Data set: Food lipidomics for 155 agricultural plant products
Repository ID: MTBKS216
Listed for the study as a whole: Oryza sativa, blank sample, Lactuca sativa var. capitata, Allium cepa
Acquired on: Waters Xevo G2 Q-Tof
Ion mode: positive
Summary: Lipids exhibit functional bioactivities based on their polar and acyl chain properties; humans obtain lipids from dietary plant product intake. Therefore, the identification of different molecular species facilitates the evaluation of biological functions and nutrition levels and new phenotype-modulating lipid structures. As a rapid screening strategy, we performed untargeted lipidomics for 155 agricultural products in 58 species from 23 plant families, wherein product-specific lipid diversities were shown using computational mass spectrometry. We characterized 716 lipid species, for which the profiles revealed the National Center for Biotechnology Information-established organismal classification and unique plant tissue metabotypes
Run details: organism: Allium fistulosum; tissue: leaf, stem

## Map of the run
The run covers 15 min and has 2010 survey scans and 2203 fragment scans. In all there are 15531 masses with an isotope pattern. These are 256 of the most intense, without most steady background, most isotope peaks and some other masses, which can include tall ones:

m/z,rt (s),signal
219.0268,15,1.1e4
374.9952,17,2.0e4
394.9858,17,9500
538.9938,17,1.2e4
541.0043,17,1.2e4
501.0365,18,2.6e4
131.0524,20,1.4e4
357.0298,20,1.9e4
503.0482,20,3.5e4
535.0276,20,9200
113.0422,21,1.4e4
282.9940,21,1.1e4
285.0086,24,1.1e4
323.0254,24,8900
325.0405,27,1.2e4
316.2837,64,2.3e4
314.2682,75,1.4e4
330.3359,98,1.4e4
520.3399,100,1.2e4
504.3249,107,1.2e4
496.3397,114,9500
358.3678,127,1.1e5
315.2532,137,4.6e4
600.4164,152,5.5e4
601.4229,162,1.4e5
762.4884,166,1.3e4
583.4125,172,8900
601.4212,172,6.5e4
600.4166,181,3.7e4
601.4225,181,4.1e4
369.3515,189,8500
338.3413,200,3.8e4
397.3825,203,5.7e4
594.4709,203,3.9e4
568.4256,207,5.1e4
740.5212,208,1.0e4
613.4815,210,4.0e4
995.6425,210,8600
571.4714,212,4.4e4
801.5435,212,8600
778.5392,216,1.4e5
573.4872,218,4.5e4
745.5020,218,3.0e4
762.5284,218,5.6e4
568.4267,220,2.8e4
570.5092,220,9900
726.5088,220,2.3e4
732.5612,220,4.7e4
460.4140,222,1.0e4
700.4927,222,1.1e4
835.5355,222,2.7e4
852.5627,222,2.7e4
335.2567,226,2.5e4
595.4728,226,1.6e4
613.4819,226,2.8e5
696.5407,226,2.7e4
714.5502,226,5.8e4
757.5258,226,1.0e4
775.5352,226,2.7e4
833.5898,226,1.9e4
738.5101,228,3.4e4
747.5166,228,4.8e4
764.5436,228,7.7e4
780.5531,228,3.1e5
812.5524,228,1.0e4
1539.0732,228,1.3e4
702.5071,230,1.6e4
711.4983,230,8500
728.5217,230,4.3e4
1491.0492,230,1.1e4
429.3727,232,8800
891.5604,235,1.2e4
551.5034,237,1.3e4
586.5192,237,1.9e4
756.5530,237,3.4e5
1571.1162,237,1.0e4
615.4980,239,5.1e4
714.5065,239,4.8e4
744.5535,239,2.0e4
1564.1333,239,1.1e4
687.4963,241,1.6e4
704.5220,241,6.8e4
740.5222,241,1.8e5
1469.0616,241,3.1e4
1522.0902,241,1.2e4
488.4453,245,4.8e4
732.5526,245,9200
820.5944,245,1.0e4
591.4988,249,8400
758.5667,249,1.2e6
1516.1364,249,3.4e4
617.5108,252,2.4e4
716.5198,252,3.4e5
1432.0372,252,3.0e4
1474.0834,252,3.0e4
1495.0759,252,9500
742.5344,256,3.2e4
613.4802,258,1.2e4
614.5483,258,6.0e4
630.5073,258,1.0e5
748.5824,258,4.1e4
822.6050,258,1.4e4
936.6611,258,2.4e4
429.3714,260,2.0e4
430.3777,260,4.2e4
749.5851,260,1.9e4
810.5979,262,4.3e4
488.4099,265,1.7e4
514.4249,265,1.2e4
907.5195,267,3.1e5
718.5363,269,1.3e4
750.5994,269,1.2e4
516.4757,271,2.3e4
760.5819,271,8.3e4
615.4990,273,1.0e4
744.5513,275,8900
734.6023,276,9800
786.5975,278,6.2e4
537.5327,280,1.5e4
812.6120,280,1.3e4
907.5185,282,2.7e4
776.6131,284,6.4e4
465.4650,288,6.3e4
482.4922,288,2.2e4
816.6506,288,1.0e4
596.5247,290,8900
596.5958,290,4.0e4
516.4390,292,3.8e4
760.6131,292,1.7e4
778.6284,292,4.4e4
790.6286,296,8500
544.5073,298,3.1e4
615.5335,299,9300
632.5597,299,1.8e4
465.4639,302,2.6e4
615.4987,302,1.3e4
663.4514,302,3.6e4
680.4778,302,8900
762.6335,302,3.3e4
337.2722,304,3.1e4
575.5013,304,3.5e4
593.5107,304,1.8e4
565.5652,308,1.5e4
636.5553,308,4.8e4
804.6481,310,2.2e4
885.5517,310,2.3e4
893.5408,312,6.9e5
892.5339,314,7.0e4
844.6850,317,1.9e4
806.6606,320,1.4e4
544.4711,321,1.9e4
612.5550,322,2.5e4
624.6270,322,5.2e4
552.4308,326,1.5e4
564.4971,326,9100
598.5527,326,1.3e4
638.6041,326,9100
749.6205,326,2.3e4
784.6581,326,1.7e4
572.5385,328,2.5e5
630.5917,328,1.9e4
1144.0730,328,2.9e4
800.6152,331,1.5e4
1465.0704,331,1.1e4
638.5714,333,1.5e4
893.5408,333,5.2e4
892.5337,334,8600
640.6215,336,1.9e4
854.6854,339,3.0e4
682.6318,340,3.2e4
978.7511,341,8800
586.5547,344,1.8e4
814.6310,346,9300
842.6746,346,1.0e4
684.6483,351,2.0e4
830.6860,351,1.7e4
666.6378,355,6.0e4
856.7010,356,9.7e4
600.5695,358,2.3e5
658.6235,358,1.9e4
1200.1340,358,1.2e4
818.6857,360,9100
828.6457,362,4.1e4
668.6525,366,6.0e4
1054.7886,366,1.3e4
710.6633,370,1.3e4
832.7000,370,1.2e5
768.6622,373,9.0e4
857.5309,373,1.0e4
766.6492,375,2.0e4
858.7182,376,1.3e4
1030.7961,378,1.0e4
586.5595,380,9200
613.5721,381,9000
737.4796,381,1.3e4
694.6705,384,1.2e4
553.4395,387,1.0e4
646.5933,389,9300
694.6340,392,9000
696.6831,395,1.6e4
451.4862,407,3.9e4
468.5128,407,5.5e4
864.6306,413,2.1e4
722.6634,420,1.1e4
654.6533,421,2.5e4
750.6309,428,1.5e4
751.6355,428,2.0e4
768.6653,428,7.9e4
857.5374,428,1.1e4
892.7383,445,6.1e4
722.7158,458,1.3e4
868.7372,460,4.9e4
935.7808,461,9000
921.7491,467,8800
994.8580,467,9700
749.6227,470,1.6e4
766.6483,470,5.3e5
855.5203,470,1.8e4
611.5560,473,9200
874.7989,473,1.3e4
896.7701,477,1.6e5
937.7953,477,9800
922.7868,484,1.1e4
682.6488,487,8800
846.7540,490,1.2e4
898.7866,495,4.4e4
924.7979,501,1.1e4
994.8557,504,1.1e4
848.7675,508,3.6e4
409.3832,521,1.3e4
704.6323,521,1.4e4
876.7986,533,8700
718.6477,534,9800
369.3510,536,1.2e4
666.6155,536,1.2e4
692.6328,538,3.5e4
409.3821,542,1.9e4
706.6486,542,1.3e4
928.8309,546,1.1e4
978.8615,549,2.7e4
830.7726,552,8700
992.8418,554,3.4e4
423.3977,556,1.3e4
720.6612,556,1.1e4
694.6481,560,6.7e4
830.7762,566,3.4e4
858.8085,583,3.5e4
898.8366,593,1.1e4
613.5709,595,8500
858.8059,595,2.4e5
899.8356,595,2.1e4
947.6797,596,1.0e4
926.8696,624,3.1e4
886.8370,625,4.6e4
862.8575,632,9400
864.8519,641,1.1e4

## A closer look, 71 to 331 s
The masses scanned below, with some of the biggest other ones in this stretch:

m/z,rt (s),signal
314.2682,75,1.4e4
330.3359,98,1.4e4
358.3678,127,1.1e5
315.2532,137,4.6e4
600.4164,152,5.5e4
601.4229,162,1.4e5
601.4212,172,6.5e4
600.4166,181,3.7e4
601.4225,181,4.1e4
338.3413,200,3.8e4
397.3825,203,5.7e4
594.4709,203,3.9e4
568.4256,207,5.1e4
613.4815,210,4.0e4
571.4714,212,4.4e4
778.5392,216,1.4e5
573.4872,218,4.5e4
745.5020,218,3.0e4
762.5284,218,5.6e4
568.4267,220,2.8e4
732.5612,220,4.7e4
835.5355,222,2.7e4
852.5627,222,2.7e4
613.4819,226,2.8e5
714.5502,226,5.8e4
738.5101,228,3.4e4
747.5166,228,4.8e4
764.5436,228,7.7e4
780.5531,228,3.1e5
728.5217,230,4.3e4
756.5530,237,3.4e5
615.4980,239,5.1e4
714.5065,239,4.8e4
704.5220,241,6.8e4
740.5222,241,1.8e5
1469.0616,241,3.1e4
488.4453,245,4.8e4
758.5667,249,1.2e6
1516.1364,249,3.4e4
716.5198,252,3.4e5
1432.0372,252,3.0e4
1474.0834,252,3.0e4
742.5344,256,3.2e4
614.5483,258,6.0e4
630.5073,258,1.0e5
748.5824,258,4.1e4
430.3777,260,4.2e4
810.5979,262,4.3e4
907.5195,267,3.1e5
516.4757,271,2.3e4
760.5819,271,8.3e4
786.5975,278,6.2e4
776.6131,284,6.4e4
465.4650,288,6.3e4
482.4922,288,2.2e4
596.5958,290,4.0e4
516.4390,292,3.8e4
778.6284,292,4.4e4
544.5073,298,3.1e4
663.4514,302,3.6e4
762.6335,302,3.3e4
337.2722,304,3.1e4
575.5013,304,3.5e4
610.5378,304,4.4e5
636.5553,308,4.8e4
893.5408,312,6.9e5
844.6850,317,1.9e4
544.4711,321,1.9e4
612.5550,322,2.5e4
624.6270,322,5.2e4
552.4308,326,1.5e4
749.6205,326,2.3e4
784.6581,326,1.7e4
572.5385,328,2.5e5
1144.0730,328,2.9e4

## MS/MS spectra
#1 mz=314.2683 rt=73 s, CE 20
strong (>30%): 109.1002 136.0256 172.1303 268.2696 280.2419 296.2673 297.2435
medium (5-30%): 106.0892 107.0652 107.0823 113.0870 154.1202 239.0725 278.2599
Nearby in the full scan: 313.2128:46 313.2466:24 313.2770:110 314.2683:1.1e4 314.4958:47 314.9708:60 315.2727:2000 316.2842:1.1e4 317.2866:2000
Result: Composition C18H36NO3+; not identified further. Much of the strong signal is not assigned to this ion.

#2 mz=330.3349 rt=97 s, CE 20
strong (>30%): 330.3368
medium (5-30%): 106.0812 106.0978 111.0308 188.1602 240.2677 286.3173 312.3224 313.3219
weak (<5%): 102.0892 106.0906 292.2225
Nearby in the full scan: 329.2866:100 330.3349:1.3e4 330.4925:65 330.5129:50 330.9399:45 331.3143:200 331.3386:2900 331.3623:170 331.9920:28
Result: Best ion formula, uncertain: C20H44NO2+. This scan alone may not settle the call.

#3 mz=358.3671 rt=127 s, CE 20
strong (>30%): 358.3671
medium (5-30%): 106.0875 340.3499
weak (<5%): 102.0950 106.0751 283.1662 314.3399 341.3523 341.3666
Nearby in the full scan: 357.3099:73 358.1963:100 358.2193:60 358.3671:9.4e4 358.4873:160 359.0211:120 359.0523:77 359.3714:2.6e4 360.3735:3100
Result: Composition C22H48NO2+; not identified further. This scan alone may not settle the call.

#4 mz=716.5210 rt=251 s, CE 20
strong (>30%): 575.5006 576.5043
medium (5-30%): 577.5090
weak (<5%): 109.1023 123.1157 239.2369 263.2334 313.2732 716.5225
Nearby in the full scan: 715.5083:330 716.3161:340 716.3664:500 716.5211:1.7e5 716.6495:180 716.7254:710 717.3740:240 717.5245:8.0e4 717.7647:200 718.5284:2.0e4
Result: Lipid: PE 34:2 (C39H74NO8P, [M+H]+). Sum composition; the individual chains are not resolved.
Fragment ions:
  109.1023 = C8H13+
  575.5006 = C37H67O4+
  716.5225 = precursor

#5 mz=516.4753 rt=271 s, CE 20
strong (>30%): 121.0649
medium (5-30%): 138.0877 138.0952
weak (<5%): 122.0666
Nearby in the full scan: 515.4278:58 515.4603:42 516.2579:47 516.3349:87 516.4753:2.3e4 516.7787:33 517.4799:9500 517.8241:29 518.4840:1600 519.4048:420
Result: Formula candidates: C34H62NO2+ 0.69. The first would be C34H61NO2 as [M+H]+.

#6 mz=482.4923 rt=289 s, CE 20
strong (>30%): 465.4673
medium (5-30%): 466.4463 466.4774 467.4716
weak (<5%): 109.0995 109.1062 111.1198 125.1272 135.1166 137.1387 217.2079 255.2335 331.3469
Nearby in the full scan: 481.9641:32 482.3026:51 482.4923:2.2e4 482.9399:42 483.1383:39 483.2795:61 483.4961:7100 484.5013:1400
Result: Neutral losses: NH3 to 465.4673. Formula candidates: C31H64NO2+ 0.84. The first would be C31H63NO2 as [M+H]+. If C31H64NO2+: fragment formulas: 465.4673 C31H61O2+, 135.1166 C10H15+.

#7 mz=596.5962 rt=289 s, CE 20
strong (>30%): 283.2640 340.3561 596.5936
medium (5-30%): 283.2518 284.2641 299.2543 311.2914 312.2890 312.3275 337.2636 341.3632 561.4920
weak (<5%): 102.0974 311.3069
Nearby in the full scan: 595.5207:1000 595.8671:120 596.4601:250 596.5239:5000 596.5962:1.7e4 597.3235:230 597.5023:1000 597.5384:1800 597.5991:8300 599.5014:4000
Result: Best ion formula, uncertain: C38H78NO3+.
Fragment ions:
  283.2640 = C18H35O2+
  312.2890 = C19H38NO2+
  312.3275 = C20H42NO+
  340.3561 = C22H46NO+
  596.5936 = precursor

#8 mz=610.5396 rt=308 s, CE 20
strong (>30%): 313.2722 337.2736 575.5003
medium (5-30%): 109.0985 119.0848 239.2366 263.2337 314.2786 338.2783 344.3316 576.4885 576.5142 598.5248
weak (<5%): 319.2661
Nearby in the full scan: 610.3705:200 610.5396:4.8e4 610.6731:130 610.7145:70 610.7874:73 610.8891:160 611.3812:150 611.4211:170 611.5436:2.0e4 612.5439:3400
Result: Fragments are those of a diacylglycerol. Mass fits DG 16:0_18:2, C37H68O5, as [M+NH4]+.
Fragment ions:
  119.0848 = C9H11+
  239.2366 = C16H31O+
  313.2722 = C19H37O3+
  337.2736 = C21H37O3+
  575.5003 = C37H67O4+ (loss of H2O + NH3)

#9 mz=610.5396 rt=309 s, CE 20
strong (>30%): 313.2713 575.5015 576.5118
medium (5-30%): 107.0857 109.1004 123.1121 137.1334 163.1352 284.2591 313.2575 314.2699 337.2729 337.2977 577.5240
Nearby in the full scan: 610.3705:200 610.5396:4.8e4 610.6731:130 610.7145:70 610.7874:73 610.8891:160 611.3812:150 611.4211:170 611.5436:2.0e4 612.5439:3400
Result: [M+NH4]+ of DG 16:0_18:2, C37H68O5 (rule-based lipid annotation).
Fragment ions:
  107.0857 = C8H11+
  109.1004 = C8H13+
  137.1334 = C10H17+
  284.2591 = C17H34NO2+
  313.2713 = C19H37O3+
  314.2699 = C18H36NO3+
  337.2729 = C21H37O3+
  575.5015 = C37H67O4+ (loss of H2O + NH3)

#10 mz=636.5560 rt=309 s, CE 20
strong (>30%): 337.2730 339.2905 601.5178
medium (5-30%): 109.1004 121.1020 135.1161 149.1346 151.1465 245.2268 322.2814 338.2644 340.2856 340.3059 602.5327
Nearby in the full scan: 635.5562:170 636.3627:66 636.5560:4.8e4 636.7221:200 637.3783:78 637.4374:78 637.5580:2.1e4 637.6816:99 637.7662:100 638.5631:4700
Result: Level 3: DG 18:1_18:2 | C39H70O5 | [M+NH4]+. Chain lengths come from the fragments; sn-positions and double-bond positions are open.
Fragment ions:
  109.1004 = C8H13+
  121.1020 = C9H13+
  135.1161 = C10H15+
  245.2268 = C18H29+
  337.2730 = C21H37O3+
  339.2905 = C21H39O3+
  340.2856 = C20H38NO3+
  601.5178 = C39H69O4+ (loss of H2O + NH3)

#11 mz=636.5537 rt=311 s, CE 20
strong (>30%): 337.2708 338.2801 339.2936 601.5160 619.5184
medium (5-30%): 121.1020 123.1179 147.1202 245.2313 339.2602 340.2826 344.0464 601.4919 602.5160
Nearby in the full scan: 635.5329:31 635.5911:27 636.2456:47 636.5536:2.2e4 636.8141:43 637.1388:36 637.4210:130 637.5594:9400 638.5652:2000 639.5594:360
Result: Composition C39H74NO5+; not identified further. Class: Glycerolipids.
Fragment ions:
  121.1020 = C9H13+
  123.1179 = C9H15+
  601.5160 = C39H69O4+ (loss of H2O + NH3)
  602.5160 = C38H68NO4+

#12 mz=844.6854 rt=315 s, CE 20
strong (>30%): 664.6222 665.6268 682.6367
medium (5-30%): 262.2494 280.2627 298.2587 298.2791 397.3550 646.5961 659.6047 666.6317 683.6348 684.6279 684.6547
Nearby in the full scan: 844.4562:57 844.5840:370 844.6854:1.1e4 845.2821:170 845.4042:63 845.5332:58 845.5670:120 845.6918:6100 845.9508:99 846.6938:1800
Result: C48H94NO10+; most likely C48H93NO10 as [M+H]+. No structure assigned. Class: Sphingolipids.
Fragment ions:
  280.2627 = C18H34NO+
  646.5961 = C38H80NO6+
  664.6222 = C42H82NO4+
  682.6367 = C42H84NO5+
  683.6348 = C46H83O3+
  684.6279 = C45H82NO3+
  684.6547 = C42H86NO5+

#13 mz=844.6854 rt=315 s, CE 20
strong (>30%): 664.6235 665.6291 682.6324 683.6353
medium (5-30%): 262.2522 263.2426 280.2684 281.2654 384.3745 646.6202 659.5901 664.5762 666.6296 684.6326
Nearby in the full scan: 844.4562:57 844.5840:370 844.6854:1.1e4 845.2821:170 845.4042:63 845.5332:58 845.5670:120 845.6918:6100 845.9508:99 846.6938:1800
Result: C48H94NO10+; most likely C48H93NO10 as [M+H]+. No structure assigned. Class: Sphingolipids.
Fragment ions:
  262.2522 = C18H32N+
  664.5762 = C37H78NO8+
  664.6235 = C42H82NO4+
  682.6324 = C42H84NO5+
  683.6353 = C46H83O3+
  684.6326 = C45H82NO3+

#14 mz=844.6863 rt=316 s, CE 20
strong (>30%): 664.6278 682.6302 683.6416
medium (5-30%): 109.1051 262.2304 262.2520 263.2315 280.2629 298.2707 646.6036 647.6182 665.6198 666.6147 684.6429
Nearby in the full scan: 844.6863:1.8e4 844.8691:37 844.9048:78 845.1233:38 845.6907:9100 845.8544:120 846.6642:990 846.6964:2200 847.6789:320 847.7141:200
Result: C48H94NO10+; most likely C48H93NO10 as [M+H]+. No structure assigned. Class: Sphingolipids.
Fragment ions:
  262.2520 = C18H32N+
  280.2629 = C18H34NO+
  647.6182 = C46H79O+
  664.6278 = C42H82NO4+
  665.6198 = C46H81O2+
  666.6147 = C45H80NO2+
  682.6302 = C42H84NO5+

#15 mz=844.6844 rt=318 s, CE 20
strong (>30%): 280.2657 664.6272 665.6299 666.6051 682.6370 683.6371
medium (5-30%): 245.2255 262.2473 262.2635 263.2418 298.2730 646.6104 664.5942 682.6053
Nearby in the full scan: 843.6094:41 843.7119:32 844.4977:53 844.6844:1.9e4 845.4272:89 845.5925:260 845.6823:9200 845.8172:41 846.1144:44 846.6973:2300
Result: C48H94NO10+; most likely C48H93NO10 as [M+H]+. No structure assigned. Class: Sphingolipids.
Fragment ions:
  245.2255 = C18H29+
  280.2657 = C18H34NO+
  298.2730 = C18H36NO2+
  646.6104 = C42H80NO3+
  664.6272 = C42H82NO4+
  666.6051 = C41H80NO5+
  682.6370 = C42H84NO5+
  683.6371 = C46H83O3+

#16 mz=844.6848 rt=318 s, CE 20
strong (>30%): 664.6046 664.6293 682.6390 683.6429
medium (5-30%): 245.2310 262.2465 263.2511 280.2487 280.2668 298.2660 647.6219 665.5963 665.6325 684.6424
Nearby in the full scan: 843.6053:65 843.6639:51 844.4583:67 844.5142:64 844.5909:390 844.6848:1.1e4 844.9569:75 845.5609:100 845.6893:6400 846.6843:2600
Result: C48H94NO10+; most likely C48H93NO10 as [M+H]+. No structure assigned. Class: Sphingolipids.
Fragment ions:
  664.6046 = C45H78NO2+
  664.6293 = C42H82NO4+
  682.6390 = C42H84NO5+

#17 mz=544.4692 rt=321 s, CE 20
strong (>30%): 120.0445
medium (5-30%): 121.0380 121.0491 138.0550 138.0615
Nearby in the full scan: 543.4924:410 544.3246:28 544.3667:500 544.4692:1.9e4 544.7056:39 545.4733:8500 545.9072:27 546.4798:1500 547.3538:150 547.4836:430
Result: Best ion formula, uncertain: C35H62NO3+.
Fragment ions:
  120.0445 = C7H6NO+
  138.0550 = C7H8NO2+
Possible structures for C35H61NO3 [M+H]+ (probability):
  2-(octacosanoylamino)benzoic acid, CCCCCCCCCCCCCCCCCCCCCCCCCCCC(=O)Nc1ccccc1C(=O)O (16%)
  other (84%)

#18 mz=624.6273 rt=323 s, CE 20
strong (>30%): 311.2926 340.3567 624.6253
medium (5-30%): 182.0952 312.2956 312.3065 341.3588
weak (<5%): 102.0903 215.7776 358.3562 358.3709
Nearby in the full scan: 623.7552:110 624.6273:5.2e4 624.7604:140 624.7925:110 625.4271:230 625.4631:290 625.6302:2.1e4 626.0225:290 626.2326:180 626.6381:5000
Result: [M+H]+ of C40H81NO3; a weak lead is 2-[2-hydroxyethyl(octadecyl)amino]ethyl octadecanoate, CCCCCCCCCCCCCCCCCCN(CCO)CCOC(=O)CCCCCCCCCCCCCCCCC or something close to it. Class: Fatty Acyls.
Fragment ions:
  102.0903 = C5H12NO+
  311.2926 = C20H39O2+
  340.3567 = C22H46NO+
  358.3709 = C22H48NO2+
  624.6253 = precursor

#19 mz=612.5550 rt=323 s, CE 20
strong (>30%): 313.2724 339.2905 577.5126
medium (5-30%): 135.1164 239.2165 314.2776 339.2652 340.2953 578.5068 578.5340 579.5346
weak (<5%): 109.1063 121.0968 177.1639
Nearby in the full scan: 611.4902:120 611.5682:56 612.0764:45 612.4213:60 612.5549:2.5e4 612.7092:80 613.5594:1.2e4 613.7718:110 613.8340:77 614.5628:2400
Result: Fragments are those of a diacylglycerol. Mass fits DG 16:0_18:1, C37H70O5, as [M+NH4]+. Double-bond positions are not determined.
Fragment ions:
  135.1164 = C10H15+
  177.1639 = C13H21+
  313.2724 = C19H37O3+
  339.2905 = C21H39O3+

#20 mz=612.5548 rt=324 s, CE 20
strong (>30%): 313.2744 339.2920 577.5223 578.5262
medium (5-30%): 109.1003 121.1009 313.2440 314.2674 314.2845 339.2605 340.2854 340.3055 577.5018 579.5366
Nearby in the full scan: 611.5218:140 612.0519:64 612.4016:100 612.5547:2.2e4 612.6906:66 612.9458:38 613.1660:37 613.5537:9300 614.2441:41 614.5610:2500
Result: Composition C37H74NO5+; not identified further. Class: Glycerolipids.
Fragment ions:
  109.1003 = C8H13+
  121.1009 = C9H13+
  313.2744 = C19H37O3+
  314.2674 = C18H36NO3+
  314.2845 = C22H36N+
  339.2920 = C21H39O3+
  340.2854 = C20H38NO3+
  577.5223 = C37H69O4+ (loss of H2O + NH3)

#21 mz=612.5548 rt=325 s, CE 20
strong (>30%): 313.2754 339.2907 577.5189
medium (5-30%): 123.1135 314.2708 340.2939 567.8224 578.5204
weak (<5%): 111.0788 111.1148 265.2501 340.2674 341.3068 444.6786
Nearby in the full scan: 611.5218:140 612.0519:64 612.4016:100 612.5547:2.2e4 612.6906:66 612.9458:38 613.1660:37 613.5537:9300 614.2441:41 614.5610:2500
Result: Fragments are those of a diacylglycerol. Mass fits DG 16:0_18:1, C37H70O5, as [M+NH4]+. Double-bond positions are not determined.
Fragment ions:
  313.2754 = C19H37O3+
  314.2708 = C18H36NO3+
  339.2907 = C21H39O3+
  577.5189 = C37H69O4+ (loss of H2O + NH3)

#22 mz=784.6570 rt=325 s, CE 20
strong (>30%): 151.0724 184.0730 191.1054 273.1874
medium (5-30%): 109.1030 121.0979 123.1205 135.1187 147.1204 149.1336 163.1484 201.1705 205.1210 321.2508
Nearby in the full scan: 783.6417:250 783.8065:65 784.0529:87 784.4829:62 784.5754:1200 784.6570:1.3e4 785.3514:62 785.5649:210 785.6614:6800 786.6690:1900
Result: Small ions: 163.1484 C12H19+, 149.1336 C11H17+.

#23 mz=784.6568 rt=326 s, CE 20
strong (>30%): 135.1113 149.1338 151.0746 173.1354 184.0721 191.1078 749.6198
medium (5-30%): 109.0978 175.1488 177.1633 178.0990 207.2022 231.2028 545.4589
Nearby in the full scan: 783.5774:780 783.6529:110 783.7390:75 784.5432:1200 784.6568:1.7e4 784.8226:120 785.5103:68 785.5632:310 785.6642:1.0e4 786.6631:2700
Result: Neutral losses: H2O + NH3 to 749.6198. Small ions: 149.1338 C11H17+.

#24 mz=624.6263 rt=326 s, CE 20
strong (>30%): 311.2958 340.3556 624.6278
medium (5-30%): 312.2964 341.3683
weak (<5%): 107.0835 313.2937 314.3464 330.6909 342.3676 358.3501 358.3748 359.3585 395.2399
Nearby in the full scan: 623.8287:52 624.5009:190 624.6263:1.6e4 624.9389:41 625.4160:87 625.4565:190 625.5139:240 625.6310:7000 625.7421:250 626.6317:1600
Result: Best ion formula, uncertain: C40H82NO3+. This spectrum alone may not be enough to confirm it.
Fragment ions:
  311.2958 = C20H39O2+
  340.3556 = C22H46NO+
  624.6278 = precursor
Possible structures for C40H81NO3 [M+H]+ (probability):
  2-[2-hydroxyethyl(octadecyl)amino]ethyl octadecanoate, CCCCCCCCCCCCCCCCCCN(CCO)CCOC(=O)CCCCCCCCCCCCCCCCC (15%)
  other (85%)

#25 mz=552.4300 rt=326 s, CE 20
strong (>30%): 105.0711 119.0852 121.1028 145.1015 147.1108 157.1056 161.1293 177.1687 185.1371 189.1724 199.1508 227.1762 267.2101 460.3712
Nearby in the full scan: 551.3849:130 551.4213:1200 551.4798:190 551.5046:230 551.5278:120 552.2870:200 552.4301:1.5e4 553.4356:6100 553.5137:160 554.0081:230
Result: Small ions: 145.1015 C11H13+, 105.0711 C8H9+.

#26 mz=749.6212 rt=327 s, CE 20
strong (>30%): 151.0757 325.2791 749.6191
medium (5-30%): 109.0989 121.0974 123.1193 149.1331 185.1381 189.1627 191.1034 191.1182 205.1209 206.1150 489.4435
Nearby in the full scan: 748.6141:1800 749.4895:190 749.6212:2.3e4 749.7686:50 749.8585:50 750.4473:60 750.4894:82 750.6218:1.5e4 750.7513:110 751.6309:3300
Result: Best ion formula, uncertain: C53H81O2+. This scan alone may not settle the call.

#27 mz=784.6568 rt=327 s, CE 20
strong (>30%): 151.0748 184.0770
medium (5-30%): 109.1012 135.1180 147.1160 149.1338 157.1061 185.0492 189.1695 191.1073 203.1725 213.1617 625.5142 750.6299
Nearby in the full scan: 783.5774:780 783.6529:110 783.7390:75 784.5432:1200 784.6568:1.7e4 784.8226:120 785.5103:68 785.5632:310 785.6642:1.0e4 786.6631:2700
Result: Small ions: 149.1338 C11H17+, 135.1180 C10H15+, 109.1012 C8H13+.

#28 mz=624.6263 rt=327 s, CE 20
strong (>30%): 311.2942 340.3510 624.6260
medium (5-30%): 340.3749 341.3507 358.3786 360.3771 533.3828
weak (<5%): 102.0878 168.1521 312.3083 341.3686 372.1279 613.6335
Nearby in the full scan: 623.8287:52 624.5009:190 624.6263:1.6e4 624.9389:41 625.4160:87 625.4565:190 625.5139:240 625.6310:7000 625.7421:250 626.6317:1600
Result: Best ion formula, uncertain: C40H82NO3+.

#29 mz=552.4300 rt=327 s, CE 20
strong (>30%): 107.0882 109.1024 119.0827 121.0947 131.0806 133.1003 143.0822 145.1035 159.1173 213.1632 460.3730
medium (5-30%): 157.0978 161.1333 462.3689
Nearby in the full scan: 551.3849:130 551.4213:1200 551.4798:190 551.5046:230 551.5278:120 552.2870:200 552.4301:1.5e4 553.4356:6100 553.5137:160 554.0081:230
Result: Small ions: 161.1333 C12H17+, 159.1173 C12H15+, 131.0806 C5H11N2O2+, 109.1024 C8H13+.

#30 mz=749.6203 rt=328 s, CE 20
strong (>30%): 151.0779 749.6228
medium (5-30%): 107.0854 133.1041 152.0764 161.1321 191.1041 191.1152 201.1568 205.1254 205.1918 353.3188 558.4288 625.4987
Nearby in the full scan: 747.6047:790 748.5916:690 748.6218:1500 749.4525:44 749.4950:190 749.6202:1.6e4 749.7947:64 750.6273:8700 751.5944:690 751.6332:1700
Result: Best ion formula, uncertain: C53H81O2+. This scan alone may not settle the call. Much of the strong signal is not assigned to this ion.

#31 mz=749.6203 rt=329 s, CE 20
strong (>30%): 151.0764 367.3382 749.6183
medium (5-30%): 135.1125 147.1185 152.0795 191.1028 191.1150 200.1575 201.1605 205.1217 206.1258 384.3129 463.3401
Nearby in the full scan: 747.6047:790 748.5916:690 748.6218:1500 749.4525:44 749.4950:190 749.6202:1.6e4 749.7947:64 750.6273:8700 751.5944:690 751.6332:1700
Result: Best ion formula, uncertain: C53H81O2+. This scan alone may not settle the call.

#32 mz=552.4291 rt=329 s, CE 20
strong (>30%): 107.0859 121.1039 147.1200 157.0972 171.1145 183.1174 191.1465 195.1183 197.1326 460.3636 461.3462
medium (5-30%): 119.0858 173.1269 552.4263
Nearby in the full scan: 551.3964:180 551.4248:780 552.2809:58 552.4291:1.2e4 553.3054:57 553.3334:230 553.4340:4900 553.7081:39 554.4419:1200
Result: Small ions: 119.0858 C9H11+, 107.0859 C8H11+.

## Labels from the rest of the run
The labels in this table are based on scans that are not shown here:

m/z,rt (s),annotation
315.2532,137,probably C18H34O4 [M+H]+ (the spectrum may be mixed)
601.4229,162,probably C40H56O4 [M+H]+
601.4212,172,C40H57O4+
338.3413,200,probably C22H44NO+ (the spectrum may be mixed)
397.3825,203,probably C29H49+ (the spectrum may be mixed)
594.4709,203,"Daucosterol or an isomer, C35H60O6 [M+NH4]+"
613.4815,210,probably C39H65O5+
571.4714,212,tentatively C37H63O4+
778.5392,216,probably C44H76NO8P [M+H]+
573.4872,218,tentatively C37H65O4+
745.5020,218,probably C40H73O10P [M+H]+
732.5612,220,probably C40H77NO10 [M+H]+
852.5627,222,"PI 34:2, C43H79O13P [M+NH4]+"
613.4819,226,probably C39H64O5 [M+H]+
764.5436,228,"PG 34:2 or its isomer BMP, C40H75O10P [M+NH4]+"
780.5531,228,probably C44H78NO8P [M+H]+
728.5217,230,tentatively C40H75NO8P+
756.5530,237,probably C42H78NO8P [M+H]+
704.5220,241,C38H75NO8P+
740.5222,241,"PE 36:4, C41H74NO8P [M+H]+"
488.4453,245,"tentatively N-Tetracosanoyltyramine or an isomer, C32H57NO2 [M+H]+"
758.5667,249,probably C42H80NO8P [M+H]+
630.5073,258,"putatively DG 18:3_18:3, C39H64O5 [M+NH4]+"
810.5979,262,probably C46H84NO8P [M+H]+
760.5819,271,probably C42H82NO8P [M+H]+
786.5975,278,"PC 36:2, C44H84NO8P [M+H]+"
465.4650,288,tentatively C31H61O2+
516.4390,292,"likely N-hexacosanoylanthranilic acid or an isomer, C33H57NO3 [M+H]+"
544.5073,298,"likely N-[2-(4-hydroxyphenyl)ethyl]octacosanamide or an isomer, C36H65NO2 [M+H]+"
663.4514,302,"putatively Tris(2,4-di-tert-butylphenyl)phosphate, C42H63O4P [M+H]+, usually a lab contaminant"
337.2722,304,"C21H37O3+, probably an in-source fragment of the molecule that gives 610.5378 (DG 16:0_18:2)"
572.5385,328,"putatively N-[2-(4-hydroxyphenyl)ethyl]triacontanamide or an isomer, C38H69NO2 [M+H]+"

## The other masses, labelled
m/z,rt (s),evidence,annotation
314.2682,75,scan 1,probably C18H36NO3+ (the spectrum may be mixed)
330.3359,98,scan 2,tentatively C20H44NO2+
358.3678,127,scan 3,probably C22H48NO2+
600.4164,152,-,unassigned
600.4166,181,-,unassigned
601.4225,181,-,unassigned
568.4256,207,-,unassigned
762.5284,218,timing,probably [M+NH4]+ of the molecule that gives 745.5020 (C40H73O10P)
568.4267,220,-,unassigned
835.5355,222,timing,probably [M+H]+ of the molecule that gives 852.5627 (PI 34:2)
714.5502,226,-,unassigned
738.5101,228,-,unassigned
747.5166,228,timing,probably [M+H]+ of the molecule that gives 764.5436 (PG 34:2 or its isomer BMP)
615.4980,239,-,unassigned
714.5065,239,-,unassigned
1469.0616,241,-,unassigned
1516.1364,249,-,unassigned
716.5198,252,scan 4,"PE 34:2, C39H74NO8P [M+H]+"
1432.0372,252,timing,probably [2M+H]+ of the molecule that gives 716.5198 (PE 34:2)
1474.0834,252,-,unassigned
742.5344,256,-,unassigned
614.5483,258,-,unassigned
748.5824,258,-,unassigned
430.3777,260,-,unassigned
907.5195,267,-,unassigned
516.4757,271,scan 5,unassigned
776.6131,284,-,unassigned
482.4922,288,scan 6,unassigned
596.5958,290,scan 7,tentatively C38H78NO3+
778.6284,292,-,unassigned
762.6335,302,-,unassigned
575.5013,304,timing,probably [M+H-H2O]+ of the molecule that gives 610.5378 (DG 16:0_18:2)
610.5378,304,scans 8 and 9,"DG 16:0_18:2, C37H68O5 [M+NH4]+"
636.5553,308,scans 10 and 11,"DG 18:1_18:2, C39H70O5 [M+NH4]+"
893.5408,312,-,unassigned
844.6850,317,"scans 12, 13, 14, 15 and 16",probably C48H93NO10 [M+H]+
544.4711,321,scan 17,tentatively C35H62NO3+
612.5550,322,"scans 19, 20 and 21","DG 16:0_18:1, C37H70O5 [M+NH4]+"
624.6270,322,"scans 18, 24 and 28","tentatively 2-[2-hydroxyethyl(octadecyl)amino]ethyl octadecanoate or an isomer, C40H81NO3 [M+H]+, usually a lab contaminant"
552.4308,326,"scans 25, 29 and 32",unassigned
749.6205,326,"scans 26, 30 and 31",tentatively C53H81O2+
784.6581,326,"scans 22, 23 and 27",unassigned
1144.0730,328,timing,probably [2M+H]+ of the molecule that gives 572.5385 (putatively N-[2-(4-hydroxyphenyl)ethyl]triacontanamide or an isomer)

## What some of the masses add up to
- At 218 s, 2 masses probably come from one molecule, C40H73O10P: 745.5020 [M+H]+ and 762.5284 [M+NH4]+.
- At 222 s, 2 masses probably come from one molecule, PI 34:2 (C43H79O13P): 852.5627 [M+NH4]+ and 835.5355 [M+H]+.
- At 228 s, 2 masses probably come from one molecule, PG 34:2 or its isomer BMP (C40H75O10P): 764.5436 [M+NH4]+ and 747.5166 [M+H]+.
- At 252 s, 2 masses probably come from one molecule, PE 34:2 (C39H74NO8P): 716.5198 [M+H]+ and 1432.0372 [2M+H]+.
- At 304 s, 3 masses probably come from one molecule, DG 16:0_18:2 (C37H68O5): 610.5378 [M+NH4]+, 575.5013 [M+H-H2O]+ and 337.2722 fragment.
- At 328 s, 2 masses probably come from one molecule, putatively N-[2-(4-hydroxyphenyl)ethyl]triacontanamide or an isomer (C38H69NO2): 572.5385 [M+H]+ and 1144.0730 [2M+H]+.